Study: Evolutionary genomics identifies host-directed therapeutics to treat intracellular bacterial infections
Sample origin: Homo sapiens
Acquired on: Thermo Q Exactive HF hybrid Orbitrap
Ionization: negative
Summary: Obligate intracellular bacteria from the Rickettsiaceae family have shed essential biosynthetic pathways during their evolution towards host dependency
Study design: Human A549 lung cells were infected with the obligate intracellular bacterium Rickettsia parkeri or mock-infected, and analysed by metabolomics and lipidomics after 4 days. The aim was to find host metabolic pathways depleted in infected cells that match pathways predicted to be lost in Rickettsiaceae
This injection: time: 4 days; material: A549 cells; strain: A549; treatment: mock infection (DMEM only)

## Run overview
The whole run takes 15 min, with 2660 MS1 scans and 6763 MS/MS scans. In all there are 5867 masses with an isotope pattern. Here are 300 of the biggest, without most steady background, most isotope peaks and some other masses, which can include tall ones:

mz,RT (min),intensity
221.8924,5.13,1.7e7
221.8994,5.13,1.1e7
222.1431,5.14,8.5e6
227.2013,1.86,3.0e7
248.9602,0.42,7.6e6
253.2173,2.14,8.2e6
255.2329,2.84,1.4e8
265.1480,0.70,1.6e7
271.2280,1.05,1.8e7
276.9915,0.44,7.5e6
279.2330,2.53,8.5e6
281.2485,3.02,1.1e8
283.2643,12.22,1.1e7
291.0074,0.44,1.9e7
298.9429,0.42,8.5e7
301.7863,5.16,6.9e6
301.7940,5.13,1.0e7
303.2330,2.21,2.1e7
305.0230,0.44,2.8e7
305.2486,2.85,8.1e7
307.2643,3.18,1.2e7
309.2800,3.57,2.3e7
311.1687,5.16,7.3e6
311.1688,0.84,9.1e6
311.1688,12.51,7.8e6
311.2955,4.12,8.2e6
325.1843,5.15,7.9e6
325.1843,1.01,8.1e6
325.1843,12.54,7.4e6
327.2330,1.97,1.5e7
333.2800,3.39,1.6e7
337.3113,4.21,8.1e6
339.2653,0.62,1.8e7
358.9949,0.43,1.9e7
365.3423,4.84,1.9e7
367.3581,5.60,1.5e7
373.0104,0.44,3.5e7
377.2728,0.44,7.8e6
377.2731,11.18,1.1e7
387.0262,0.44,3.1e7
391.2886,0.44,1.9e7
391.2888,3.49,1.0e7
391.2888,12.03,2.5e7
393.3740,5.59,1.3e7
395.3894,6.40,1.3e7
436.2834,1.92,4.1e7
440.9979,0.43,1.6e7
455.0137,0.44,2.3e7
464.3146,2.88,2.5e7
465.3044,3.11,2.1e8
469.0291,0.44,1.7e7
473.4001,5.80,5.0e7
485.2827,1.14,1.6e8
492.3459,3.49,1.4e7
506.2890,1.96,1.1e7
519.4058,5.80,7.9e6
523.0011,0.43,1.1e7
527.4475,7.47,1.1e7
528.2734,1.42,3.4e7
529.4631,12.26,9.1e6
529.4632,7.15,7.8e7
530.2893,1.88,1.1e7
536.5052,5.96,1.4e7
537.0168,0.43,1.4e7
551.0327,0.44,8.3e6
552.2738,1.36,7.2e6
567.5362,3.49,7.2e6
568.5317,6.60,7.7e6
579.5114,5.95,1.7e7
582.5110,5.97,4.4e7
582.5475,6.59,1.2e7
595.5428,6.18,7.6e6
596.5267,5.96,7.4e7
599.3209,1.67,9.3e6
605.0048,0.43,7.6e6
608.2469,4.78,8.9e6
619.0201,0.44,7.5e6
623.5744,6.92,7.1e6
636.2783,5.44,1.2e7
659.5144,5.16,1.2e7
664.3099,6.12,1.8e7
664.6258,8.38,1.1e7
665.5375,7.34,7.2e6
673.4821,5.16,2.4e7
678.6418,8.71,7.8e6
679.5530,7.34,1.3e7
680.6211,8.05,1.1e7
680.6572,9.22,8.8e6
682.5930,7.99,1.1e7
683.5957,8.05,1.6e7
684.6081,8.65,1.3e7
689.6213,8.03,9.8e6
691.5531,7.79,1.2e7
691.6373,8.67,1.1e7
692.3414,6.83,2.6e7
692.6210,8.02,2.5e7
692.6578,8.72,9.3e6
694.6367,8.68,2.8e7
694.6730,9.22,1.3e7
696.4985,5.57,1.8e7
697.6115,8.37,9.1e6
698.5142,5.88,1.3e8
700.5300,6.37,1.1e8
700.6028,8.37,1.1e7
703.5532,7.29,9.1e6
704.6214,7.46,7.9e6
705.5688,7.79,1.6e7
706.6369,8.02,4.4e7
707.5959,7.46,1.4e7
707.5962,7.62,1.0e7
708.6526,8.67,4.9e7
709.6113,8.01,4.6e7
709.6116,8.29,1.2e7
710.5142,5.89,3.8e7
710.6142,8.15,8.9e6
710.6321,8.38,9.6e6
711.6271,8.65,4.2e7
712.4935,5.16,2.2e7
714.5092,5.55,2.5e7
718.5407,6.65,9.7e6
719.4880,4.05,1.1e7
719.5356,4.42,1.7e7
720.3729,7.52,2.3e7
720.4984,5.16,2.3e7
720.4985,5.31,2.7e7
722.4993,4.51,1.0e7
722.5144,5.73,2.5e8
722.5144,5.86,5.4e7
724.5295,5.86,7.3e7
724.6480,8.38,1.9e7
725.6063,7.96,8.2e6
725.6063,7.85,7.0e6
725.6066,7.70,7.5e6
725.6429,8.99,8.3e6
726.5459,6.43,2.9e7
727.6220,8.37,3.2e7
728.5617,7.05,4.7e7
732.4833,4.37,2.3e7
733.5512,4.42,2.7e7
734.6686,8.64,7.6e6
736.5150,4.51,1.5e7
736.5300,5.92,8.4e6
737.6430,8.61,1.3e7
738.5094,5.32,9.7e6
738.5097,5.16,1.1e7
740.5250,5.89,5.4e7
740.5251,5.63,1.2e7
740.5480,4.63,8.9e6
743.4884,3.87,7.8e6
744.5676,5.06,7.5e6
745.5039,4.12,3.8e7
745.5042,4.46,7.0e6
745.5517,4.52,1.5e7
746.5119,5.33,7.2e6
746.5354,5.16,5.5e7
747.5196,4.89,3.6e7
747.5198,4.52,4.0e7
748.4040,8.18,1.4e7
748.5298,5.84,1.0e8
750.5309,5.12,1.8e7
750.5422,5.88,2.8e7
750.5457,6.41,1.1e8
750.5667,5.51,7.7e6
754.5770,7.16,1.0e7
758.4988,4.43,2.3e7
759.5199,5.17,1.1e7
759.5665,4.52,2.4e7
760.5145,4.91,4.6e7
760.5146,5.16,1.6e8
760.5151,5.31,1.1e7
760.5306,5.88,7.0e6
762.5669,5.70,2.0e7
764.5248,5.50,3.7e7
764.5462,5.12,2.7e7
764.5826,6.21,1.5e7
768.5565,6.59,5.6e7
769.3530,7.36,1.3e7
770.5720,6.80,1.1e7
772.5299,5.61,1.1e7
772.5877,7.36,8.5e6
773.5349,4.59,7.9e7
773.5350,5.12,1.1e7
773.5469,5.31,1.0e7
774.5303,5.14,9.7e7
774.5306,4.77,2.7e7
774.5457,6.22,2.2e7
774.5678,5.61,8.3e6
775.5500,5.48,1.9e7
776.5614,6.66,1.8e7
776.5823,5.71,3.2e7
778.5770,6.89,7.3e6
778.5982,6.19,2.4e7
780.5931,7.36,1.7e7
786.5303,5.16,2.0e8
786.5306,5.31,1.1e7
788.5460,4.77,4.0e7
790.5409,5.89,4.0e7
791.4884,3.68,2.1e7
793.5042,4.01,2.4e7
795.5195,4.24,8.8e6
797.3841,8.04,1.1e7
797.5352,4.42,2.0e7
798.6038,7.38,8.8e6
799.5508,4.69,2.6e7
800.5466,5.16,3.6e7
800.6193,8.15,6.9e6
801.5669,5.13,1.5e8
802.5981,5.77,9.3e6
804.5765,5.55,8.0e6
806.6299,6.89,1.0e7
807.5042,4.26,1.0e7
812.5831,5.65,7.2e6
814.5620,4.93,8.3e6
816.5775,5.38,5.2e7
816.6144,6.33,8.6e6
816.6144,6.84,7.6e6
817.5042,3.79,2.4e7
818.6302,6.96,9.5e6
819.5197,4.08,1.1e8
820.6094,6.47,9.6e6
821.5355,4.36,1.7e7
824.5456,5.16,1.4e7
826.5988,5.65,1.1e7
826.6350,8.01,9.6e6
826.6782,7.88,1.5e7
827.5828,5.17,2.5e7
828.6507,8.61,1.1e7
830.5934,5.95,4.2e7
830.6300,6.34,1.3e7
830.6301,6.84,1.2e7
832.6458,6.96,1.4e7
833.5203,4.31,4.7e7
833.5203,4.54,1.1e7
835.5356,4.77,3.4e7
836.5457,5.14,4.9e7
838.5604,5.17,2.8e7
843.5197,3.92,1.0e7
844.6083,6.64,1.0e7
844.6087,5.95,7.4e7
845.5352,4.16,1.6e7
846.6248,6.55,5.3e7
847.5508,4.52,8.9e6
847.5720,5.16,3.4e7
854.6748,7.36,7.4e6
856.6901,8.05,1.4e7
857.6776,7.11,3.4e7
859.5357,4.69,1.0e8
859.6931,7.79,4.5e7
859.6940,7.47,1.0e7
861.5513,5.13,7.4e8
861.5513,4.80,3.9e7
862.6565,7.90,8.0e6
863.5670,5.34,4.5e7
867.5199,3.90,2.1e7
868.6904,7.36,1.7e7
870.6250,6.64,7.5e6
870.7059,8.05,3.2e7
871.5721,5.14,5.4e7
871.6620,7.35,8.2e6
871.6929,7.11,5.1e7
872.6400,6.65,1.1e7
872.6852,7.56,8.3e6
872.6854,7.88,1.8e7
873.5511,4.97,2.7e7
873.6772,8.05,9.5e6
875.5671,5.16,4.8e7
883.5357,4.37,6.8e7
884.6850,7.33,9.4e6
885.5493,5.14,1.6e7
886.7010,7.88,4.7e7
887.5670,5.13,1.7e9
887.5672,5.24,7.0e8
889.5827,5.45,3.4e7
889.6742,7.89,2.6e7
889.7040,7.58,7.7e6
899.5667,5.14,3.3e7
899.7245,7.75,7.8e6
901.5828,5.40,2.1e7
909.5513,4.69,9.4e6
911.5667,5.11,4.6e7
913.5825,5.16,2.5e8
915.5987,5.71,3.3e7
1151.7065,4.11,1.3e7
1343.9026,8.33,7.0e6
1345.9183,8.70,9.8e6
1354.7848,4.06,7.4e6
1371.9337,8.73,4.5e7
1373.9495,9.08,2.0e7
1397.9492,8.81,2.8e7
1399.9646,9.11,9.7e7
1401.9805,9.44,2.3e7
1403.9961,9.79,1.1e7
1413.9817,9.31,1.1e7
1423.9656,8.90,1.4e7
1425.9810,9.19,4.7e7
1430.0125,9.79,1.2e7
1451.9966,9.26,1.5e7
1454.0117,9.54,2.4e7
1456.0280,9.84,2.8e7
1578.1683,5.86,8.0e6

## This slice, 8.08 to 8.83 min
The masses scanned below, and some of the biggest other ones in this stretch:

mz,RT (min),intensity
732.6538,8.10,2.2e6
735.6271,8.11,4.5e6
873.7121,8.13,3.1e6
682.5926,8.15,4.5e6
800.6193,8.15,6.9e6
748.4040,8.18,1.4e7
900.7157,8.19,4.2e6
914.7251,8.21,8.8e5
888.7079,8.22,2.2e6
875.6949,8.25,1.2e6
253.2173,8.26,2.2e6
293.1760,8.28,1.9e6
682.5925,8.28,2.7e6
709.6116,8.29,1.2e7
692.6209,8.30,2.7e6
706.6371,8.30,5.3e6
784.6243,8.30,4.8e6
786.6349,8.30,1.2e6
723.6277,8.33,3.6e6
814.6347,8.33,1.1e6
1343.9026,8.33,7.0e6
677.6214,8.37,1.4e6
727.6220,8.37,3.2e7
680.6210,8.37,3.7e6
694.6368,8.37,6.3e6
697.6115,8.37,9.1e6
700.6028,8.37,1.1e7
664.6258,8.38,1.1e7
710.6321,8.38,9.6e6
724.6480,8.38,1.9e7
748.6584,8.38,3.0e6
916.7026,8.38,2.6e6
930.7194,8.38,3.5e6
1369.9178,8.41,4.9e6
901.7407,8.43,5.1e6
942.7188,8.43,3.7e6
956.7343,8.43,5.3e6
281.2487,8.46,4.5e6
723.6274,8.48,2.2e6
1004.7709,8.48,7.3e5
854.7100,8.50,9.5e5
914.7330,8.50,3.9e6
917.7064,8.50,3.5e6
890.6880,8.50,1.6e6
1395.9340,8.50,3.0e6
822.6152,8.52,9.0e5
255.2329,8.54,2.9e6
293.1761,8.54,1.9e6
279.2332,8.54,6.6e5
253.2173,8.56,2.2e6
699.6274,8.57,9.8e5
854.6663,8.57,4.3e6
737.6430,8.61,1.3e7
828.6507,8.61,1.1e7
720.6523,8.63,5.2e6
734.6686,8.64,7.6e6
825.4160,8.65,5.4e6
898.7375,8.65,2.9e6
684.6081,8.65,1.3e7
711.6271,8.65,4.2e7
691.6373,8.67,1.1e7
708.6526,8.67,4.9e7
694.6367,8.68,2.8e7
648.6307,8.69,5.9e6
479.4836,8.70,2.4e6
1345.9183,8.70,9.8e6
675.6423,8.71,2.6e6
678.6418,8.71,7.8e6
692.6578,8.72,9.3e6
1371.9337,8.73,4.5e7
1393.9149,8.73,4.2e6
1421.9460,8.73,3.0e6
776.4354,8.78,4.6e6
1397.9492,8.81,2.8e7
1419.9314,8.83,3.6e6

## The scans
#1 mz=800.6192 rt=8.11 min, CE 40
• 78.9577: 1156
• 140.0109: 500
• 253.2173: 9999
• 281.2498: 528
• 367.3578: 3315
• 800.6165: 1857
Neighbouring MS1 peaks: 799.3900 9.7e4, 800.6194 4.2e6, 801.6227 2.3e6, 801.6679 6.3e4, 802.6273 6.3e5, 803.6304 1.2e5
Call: Lipid: PE 16:1_24:0 (C45H88NO8P, [M-H]-).
Assigned peaks:
  m/z 140.0109 C2H7NO4P-
  m/z 253.2173 C16H29O2-
  m/z 367.3578 C24H47O2-
  m/z 800.6165 precursor

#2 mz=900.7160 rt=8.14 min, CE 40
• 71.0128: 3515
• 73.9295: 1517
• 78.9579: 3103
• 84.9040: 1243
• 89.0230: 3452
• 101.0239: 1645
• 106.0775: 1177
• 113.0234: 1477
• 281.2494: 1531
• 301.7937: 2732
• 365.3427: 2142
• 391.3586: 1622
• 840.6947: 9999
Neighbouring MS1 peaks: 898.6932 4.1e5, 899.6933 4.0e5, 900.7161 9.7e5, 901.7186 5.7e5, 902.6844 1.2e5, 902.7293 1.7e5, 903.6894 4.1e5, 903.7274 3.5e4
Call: Ion formula C51H98NO11-; adduct and structure open.
Assigned peaks:
  m/z 71.0128 C3H3O2-
  m/z 101.0239 C4H5O3-
  m/z 113.0234 C5H5O3-
  m/z 365.3427 C24H45O2-
  m/z 391.3586 C26H47O2-
  m/z 840.6947 C49H94NO9- (loss of C2H4O2)

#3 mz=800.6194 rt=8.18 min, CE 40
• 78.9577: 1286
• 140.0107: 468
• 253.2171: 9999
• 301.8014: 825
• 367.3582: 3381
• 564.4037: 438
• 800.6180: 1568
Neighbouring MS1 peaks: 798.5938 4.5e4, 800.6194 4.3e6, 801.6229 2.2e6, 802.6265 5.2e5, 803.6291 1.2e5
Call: [M-H]- of PE 16:1_24:0, C45H88NO8P (rule-based lipid annotation).
Assigned peaks:
  m/z 253.2171 C16H29O2-
  m/z 367.3582 C24H47O2-
  m/z 564.4037 C29H59NO7P-
  m/z 800.6180 precursor

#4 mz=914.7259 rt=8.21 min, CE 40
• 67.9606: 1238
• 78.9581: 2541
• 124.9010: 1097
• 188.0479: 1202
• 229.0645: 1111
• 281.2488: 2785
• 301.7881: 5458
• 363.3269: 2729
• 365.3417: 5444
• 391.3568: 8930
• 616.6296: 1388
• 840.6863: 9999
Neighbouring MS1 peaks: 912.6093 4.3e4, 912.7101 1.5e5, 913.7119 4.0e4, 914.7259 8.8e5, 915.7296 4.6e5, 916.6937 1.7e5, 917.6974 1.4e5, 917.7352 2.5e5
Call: Ion C52H101NO9P-, likely [M+CH3COO]- of C50H98NO7P; structure open.
Assigned peaks:
  m/z 78.9581 O3P-
  m/z 188.0479 C7H11NO3P-
  m/z 281.2488 C18H33O2-
  m/z 363.3269 C24H43O2-
  m/z 365.3417 C24H45O2-
  m/z 391.3568 C26H47O2-
  m/z 840.6863 C49H95NO7P- (loss of C3H6O2)

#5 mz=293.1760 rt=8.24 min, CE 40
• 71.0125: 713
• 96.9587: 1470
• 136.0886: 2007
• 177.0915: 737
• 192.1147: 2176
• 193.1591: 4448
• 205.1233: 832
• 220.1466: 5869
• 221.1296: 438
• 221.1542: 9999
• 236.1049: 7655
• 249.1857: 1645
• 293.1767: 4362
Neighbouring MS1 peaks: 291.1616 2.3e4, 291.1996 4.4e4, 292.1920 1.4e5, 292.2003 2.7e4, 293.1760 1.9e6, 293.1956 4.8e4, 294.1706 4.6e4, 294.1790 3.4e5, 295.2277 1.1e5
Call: Level 4: C17H25O4-.
Assigned peaks:
  m/z 136.0886 C9H12O-•
  m/z 177.0915 C11H13O2- (loss of C6H12O2)
  m/z 192.1147 C12H16O2-•
  m/z 193.1591 C13H21O- (loss of C4H4O3)
  m/z 205.1233 C13H17O2- (loss of C4H8O2)
  m/z 220.1466 C14H20O2-•
  m/z 221.1542 C14H21O2- (loss of C3H4O2)
  m/z 236.1049 C13H16O4-•
  m/z 249.1857 C16H25O2- (loss of CO2)
  m/z 293.1767 precursor

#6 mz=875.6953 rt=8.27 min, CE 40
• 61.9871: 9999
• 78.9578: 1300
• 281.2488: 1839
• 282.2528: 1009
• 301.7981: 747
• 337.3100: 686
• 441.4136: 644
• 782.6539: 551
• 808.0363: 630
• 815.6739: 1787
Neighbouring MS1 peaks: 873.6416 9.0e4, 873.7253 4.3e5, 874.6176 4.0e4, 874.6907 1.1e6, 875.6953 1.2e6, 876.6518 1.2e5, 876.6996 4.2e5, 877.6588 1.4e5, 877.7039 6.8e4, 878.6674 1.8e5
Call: Ion formula C49H97NO9P-; adduct and structure open. The selected precursor is its M+1 isotope peak.

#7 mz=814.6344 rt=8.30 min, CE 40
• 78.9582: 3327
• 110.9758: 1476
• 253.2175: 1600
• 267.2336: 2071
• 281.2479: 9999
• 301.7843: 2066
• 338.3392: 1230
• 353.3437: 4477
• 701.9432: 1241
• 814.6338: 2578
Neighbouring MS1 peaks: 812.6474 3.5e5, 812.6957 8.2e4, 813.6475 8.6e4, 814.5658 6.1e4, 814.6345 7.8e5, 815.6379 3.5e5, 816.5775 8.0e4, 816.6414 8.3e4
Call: Ion C46H89NO8P-, likely [M-H]- of C46H90NO8P; structure open.
Assigned peaks:
  m/z 78.9582 O3P-
  m/z 253.2175 C16H29O2-
  m/z 267.2336 C17H31O2-
  m/z 281.2479 C18H33O2-
  m/z 814.6338 precursor

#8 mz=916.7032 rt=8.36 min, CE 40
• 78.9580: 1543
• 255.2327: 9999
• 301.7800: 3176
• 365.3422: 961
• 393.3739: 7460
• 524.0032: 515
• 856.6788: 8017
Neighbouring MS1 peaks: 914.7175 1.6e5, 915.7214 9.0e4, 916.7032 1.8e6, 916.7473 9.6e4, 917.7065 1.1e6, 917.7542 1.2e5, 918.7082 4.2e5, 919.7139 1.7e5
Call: Fragments are those of a phosphatidylcholine. Mass fits PC 16:0_26:1, C50H98NO8P, as [M+HCOO]-.
Assigned peaks:
  m/z 78.9580 O3P-
  m/z 255.2327 C16H31O2-
  m/z 365.3422 C24H45O2-
  m/z 393.3739 C26H49O2-
  m/z 856.6788 C49H95NO8P- (loss of C2H4O2)

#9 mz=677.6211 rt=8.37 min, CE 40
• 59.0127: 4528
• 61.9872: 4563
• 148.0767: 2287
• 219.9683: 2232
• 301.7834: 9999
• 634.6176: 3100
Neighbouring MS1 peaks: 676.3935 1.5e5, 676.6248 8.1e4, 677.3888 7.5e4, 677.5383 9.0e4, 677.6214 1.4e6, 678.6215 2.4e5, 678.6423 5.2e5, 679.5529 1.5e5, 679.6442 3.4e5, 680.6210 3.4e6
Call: Reads as inorganic or metal-containing ion.

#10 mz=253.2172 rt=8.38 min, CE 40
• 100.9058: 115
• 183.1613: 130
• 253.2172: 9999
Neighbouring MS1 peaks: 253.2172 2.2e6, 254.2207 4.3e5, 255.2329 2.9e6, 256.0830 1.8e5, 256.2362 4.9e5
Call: Best ion formula, uncertain: C16H29O2-. This scan alone may not settle the call.

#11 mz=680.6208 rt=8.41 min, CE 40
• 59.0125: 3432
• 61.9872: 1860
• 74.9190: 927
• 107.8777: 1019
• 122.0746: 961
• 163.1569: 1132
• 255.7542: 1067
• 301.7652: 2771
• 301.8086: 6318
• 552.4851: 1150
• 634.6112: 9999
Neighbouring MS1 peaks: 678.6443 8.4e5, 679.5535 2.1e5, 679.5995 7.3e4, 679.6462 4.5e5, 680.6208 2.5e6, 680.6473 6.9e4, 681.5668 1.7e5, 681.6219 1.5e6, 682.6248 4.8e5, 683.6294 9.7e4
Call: Ion formula C42H82NO5-; adduct and structure open. This scan alone may not settle the call.

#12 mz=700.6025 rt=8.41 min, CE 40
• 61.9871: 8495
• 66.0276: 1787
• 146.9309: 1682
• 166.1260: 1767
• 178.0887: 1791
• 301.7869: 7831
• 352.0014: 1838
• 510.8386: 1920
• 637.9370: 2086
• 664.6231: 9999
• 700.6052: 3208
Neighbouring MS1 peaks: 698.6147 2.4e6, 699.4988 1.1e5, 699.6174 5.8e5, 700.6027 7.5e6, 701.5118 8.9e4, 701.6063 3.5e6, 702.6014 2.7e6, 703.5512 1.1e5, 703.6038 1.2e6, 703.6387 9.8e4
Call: Ion formula C42H83ClNO4-; adduct and structure open. Another ion of the same compound would help confirm this.

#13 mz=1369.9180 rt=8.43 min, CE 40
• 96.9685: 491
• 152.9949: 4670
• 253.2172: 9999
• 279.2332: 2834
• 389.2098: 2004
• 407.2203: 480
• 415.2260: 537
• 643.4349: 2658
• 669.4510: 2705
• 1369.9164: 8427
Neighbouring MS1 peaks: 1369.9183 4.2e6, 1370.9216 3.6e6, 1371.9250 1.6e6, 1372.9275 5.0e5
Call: Ion C75H135O17P2-, likely [M-H]- of C75H136O17P2; structure open. Likely class: Glycerophospholipids.
Assigned peaks:
  m/z 152.9949 C3H6O5P-
  m/z 253.2172 C16H29O2-
  m/z 279.2332 C18H31O2-
  m/z 389.2098 C19H34O6P-
  m/z 407.2203 C19H36O7P-
  m/z 415.2260 C21H36O6P-
  m/z 1369.9164 precursor

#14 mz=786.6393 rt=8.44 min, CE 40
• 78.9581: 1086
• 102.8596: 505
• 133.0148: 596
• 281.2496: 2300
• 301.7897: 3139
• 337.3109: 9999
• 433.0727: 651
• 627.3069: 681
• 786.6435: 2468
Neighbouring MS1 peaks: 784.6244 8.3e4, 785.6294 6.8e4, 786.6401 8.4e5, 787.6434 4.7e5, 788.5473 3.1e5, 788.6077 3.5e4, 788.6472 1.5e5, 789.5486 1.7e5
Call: Best ion formula, uncertain: C45H89NO7P-. Likely class: Glycerophospholipids.
Assigned peaks:
  m/z 78.9581 O3P-
  m/z 337.3109 C22H41O2-
  m/z 786.6435 precursor

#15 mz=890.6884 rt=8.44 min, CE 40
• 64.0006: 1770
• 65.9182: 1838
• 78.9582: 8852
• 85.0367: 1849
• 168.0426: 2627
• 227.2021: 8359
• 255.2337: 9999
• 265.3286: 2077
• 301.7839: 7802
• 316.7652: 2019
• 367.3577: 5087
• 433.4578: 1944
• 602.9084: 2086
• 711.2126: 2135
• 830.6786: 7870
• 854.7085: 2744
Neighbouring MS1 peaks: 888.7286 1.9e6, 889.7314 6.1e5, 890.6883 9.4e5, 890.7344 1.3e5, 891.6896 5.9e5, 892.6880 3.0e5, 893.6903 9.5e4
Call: A weak lead: PE 42:0, C47H94NO8P, [M+CH3COO]-. This scan alone may not settle the call.
Assigned peaks:
  m/z 78.9582 O3P-
  m/z 168.0426 C4H11NO4P-
  m/z 227.2021 C14H27O2-
  m/z 255.2337 C16H31O2-
  m/z 367.3577 C24H47O2-

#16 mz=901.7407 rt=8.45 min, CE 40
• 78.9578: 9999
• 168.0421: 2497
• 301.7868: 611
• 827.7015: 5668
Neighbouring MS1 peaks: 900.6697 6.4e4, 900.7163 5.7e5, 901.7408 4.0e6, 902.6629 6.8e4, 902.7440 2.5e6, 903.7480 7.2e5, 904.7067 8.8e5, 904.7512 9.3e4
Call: Ion formula C51H102N2O8P-; adduct and structure open.

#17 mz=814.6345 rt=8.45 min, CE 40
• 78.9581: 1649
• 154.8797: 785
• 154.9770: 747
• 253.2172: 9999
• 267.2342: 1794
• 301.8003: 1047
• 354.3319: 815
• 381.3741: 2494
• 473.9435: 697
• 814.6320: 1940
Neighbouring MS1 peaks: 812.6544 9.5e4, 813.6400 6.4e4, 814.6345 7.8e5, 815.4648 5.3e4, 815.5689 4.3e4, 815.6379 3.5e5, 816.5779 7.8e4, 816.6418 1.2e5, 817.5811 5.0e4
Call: Ion C46H89NO8P-, likely [M-H]- of C46H90NO8P; structure open. This scan alone may not settle the call.
Assigned peaks:
  m/z 78.9581 O3P-
  m/z 253.2172 C16H29O2-
  m/z 381.3741 C25H49O2-
  m/z 814.6320 precursor

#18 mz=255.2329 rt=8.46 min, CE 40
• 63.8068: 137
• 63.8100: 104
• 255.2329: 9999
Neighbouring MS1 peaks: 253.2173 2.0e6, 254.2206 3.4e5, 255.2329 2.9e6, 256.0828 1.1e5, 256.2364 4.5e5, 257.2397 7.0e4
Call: Best ion formula, uncertain: C16H31O2-. This scan alone may not settle the call.

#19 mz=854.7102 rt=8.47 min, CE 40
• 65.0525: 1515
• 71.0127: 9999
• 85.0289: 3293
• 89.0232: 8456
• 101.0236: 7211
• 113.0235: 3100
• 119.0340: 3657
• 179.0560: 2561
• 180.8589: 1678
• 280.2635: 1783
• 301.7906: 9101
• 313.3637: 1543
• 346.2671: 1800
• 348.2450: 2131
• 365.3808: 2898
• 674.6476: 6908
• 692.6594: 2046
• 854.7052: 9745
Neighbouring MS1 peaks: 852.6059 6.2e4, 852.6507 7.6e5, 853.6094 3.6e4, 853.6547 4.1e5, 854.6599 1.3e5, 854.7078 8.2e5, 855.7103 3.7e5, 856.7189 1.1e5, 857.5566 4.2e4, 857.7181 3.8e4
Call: Best ion formula, uncertain: C50H96NO9-. This scan alone may not settle the call.

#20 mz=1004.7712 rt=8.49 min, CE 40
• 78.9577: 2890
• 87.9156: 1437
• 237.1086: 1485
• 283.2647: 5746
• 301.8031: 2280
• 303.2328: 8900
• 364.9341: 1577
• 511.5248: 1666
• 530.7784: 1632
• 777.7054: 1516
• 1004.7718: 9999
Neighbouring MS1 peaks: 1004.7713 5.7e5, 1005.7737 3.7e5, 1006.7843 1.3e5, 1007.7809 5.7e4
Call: Best ion formula, uncertain: C59H107NO9P-.
Ranked candidates for C59H108NO9P [M-H]-:
  CCC=CCC=CCC=CCC=CCCCCCCC(=O)OCC(COP(=O)(O)OCCNC(=O)CCCCCCCCCCCCCCC)OC(=O)CCCCCCCCCCCCCCCCC: 0.11
  CCC=CCC=CCC=CCC=CCCCCCCC(=O)OC(COC(=O)CCCCCCCCCCCCCCCCC)COP(=O)(O)OCCNC(=O)CCCCCCCCCCCCCCC: 0.05
  CCC=CCC=CCC=CCC=CCCCCCCC(=O)OCC(COP(=O)(O)OCCNC(=O)CCCCC)OC(=O)CCCCCCCCCCCCCCCCCCCCCCCCCCC: 0.04
  CCC=CCC=CCC=CCC=CCCCCCCC(=O)OCC(COP(=O)(O)OCCNC(=O)CCCCCCC)OC(=O)CCCCCCCCCCCCCCCCCCCCCCCCC: 0.03
  CCC=CCC=CCC=CCC=CCCCCCCC(=O)OCC(COP(=O)(O)OCCNC(=O)CCCCCCCCC)OC(=O)CCCCCCCCCCCCCCCCCCCCCCC: 0.03
  not listed: 0.74
Assigned peaks:
  m/z 283.2647 C18H35O2-
  m/z 303.2328 C20H31O2-
  m/z 511.5248 C37H67-
  m/z 1004.7718 precursor

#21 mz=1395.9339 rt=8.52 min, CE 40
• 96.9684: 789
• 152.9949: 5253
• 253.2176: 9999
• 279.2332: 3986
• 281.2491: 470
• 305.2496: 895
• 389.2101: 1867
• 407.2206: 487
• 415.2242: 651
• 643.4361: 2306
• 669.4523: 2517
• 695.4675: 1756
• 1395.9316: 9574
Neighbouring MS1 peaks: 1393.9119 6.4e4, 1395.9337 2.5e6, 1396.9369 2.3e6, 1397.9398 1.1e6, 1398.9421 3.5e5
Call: Best ion formula, uncertain: C77H137O17P2-.
Assigned peaks:
  m/z 152.9949 C3H6O5P-
  m/z 253.2176 C16H29O2-
  m/z 279.2332 C18H31O2-
  m/z 281.2491 C18H33O2-
  m/z 389.2101 C19H34O6P-
  m/z 407.2206 C19H36O7P-
  m/z 415.2242 C21H36O6P-
  m/z 1395.9316 precursor

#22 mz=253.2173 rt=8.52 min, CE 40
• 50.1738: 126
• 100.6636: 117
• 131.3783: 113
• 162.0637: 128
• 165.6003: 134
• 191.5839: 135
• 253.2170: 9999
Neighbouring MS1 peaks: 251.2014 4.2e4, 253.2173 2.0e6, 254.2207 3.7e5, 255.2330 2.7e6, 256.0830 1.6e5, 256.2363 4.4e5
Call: Ion formula C16H29O2-; adduct and structure open. This scan alone may not settle the call.

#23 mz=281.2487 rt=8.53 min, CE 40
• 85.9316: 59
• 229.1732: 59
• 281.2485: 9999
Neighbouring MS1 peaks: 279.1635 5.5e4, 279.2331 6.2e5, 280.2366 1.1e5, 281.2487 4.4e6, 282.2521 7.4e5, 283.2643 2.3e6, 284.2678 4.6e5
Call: Best ion formula, uncertain: C18H33O2-. This scan alone may not settle the call.

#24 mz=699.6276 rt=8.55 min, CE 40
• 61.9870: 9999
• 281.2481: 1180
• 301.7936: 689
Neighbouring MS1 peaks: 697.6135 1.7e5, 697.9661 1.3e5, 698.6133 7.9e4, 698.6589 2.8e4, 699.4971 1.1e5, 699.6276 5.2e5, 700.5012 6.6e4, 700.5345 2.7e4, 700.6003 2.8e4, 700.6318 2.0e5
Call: Reads as inorganic or metal-containing ion.

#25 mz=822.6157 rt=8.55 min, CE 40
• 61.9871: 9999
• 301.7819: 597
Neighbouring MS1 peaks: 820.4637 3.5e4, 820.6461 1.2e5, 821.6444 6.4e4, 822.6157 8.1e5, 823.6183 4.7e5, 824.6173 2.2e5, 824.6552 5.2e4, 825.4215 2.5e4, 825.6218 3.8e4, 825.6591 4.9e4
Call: Best ion formula, uncertain: C45H90ClNO7P-. Another ion of the same compound would help confirm this.

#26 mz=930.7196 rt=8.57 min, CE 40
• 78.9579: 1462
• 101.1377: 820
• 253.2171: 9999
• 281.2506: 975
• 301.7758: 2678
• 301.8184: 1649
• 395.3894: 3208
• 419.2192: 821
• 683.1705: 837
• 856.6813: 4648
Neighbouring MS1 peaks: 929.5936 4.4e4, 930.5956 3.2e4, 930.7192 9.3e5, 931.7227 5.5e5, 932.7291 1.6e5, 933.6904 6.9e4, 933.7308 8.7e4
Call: This mass peaks at the same time as that of scan 8, and together they fit one molecule, C50H98NO8P, as [M+HCOO]- there and [M+CH3COO]- here. PC 16:1_26:0, C50H98NO8P, [M+CH3COO]-; phosphatidylcholine by its class-specific fragments. Chain lengths come from the fragments; sn-positions and double-bond positions are open.
Assigned peaks:
  m/z 253.2171 C16H29O2-
  m/z 395.3894 C26H51O2-
  m/z 419.2192 C20H36O7P-
  m/z 856.6813 C49H95NO8P- (loss of C3H6O2)

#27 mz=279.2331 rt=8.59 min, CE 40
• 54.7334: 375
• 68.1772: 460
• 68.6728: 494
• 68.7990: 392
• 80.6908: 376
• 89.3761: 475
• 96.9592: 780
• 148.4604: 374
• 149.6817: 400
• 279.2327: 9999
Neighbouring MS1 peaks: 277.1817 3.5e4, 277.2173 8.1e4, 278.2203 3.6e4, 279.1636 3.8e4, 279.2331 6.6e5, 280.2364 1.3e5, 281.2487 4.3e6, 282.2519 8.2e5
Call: Best ion formula, uncertain: C18H31O2-. This scan alone may not settle the call.

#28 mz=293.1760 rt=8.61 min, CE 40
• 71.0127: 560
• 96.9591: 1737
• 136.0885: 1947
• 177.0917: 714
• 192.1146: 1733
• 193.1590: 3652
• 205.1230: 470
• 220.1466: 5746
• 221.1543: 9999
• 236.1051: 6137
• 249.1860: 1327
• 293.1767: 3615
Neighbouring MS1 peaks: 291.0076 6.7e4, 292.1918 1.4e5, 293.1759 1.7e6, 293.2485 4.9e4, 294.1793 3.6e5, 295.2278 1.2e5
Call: Precursor ion composition C17H25O4-; no structure assigned.
Assigned peaks:
  m/z 136.0885 C9H12O-•
  m/z 177.0917 C11H13O2- (loss of C6H12O2)
  m/z 192.1146 C12H16O2-•
  m/z 193.1590 C13H21O- (loss of C4H4O3)
  m/z 205.1230 C13H17O2- (loss of C4H8O2)
  m/z 220.1466 C14H20O2-•
  m/z 221.1543 C14H21O2- (loss of C3H4O2)
  m/z 236.1051 C13H16O4-•
  m/z 249.1860 C16H25O2- (loss of CO2)
  m/z 293.1767 precursor

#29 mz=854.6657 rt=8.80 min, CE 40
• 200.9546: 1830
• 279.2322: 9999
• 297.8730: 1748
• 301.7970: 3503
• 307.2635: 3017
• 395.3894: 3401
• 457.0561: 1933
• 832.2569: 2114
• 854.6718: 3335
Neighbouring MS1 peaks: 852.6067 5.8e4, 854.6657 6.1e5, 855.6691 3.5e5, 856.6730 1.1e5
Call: Best ion formula, uncertain: C49H93NO8P-. This scan alone may not settle the call.
Assigned peaks:
  m/z 279.2322 C18H31O2-
  m/z 307.2635 C20H35O2-
  m/z 395.3894 C26H51O2-
  m/z 854.6718 precursor

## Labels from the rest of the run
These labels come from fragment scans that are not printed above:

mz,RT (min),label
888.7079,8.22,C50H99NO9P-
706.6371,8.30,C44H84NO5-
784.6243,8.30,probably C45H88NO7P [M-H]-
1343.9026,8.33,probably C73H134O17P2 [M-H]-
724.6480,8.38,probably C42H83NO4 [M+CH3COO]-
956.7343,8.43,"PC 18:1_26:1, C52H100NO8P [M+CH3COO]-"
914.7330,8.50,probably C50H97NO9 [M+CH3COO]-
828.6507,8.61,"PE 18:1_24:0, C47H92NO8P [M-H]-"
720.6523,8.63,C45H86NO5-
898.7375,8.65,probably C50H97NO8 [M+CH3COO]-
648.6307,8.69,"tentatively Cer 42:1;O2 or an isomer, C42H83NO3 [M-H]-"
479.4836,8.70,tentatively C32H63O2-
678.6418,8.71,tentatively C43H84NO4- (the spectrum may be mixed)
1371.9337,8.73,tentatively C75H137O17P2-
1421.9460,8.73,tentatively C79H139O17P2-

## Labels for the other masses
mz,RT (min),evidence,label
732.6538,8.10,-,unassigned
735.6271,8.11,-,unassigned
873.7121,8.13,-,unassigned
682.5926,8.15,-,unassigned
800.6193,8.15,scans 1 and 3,"PE 16:1_24:0, C45H88NO8P [M-H]-"
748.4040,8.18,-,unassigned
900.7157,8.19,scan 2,C51H98NO11-
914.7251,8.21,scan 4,probably C50H98NO7P [M+CH3COO]-
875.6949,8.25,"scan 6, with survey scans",probably an isotope peak of 874.6912
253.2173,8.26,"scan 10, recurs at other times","tentatively C16H29O2- (perhaps background, or a peak's tail)"
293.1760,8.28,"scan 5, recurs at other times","C17H25O4- (perhaps background, or a peak's tail)"
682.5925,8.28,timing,probably [M+Cl]- of the molecule that gives 706.6371 (C42H81NO3)
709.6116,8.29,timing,probably [M+NO3]- of the molecule that gives 706.6371 (C42H81NO3)
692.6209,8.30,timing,probably [M+HCOO]- of the molecule that gives 706.6371 (C42H81NO3)
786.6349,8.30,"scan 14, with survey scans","probably an isotope peak of 784.6243, and not the ion that its scan alone suggests"
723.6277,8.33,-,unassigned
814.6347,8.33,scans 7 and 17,probably C46H90NO8P [M-H]-
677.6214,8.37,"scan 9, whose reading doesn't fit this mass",unassigned
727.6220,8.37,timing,probably [M+NO3]- of the molecule that gives 724.6480 (C42H83NO4)
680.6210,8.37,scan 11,"probably C42H82NO5-, which with 694.6368 and 697.6115 fits [M+HCOO]- of C41H81NO3"
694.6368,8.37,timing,probably [M+CH3COO]- of the molecule that gives 680.6210 (C41H81NO3)
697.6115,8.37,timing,probably [M+NO3]- of the molecule that gives 680.6210 (C41H81NO3)
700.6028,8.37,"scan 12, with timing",probably [M+Cl]- of the molecule that gives 724.6480 (C42H83NO4)
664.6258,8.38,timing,probably [M-H]- of the molecule that gives 724.6480 (C42H83NO4)
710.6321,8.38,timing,probably [M+HCOO]- of the molecule that gives 724.6480 (C42H83NO4)
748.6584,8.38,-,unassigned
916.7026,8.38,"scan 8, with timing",probably [M+HCOO]- of the molecule that gives 930.7194 (PC 16:1_26:0)
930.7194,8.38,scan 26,"PC 16:1_26:0, C50H98NO8P [M+CH3COO]-"
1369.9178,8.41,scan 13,probably C75H136O17P2 [M-H]-
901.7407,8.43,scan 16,probably C51H102N2O8P-
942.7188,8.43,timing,probably [M+HCOO]- of the molecule that gives 956.7343 (PC 18:1_26:1)
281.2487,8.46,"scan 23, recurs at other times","tentatively C18H33O2- (perhaps background, or a peak's tail)"
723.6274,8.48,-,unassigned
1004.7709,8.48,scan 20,tentatively C59H107NO9P-
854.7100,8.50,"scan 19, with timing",probably [M-H]- of the molecule that gives 914.7330 (C50H97NO9)
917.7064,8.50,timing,probably [M+NO3]- of the molecule that gives 914.7330 (C50H97NO9)
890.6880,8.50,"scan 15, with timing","tentatively PE 42:0, C47H94NO8P [M+CH3COO]-, though it may just be [M+Cl]- of the molecule that gives 914.7330 (C50H97NO9)"
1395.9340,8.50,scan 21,tentatively C77H137O17P2-
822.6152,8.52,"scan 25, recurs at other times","tentatively C45H90ClNO7P- (perhaps background, or a peak's tail)"
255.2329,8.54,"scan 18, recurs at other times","tentatively C16H31O2- (perhaps background, or a peak's tail)"
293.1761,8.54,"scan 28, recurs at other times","C17H25O4- (perhaps background, or a peak's tail)"
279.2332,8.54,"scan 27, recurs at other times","tentatively C18H31O2- (perhaps background, or a peak's tail)"
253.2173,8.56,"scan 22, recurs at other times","probably C16H29O2- (perhaps background, or a peak's tail)"
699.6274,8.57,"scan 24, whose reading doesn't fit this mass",unassigned
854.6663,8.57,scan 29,tentatively C49H93NO8P-
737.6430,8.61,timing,probably [M+NO3]- of the molecule that gives 720.6523 (C44H85NO3)
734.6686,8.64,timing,probably [M+CH3COO]- of the molecule that gives 720.6523 (C44H85NO3)
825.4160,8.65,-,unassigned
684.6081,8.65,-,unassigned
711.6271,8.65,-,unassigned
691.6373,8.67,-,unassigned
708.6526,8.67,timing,probably [M+CH3COO]- of the molecule that gives 648.6307 (tentatively Cer 42:1;O2 or an isomer)
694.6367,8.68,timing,probably [M+HCOO]- of the molecule that gives 648.6307 (tentatively Cer 42:1;O2 or an isomer)
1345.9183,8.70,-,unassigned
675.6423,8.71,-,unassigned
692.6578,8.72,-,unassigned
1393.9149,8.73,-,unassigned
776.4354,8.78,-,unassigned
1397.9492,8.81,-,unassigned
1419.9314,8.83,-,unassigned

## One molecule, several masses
- At 8.30 min, 4 masses probably come from one molecule, C42H81NO3: 706.6371 [M+CH3COO]-, 692.6209 [M+HCOO]-, 682.5925 [M+Cl]- and 709.6116 [M+NO3]-.
- At 8.37 min, 3 masses probably come from one molecule, C41H81NO3: 680.6210 [M+HCOO]-, 694.6368 [M+CH3COO]- and 697.6115 [M+NO3]-.
- At 8.38 min, 2 masses probably come from one molecule, PC 16:1_26:0 (C50H98NO8P): 930.7194 [M+CH3COO]- and 916.7026 [M+HCOO]-.
- At 8.38 min, 5 masses probably come from one molecule, C42H83NO4: 724.6480 [M+CH3COO]-, 664.6258 [M-H]-, 710.6321 [M+HCOO]-, 700.6028 [M+Cl]- and 727.6220 [M+NO3]-.
- At 8.43 min, 2 masses probably come from one molecule, PC 18:1_26:1 (C52H100NO8P): 956.7343 [M+CH3COO]- and 942.7188 [M+HCOO]-.
- At 8.50 min, 3 masses probably come from one molecule, C50H97NO9: 914.7330 [M+CH3COO]-, 854.7100 [M-H]- and 917.7064 [M+NO3]-.
- At 8.63 min, 3 masses probably come from one molecule, C44H85NO3: 720.6523 [M+HCOO]-, 734.6686 [M+CH3COO]- and 737.6430 [M+NO3]-.
- At 8.69 min, 3 masses probably come from one molecule, tentatively Cer 42:1;O2 or an isomer (C42H83NO3): 648.6307 [M-H]-, 694.6367 [M+HCOO]- and 708.6526 [M+CH3COO]-.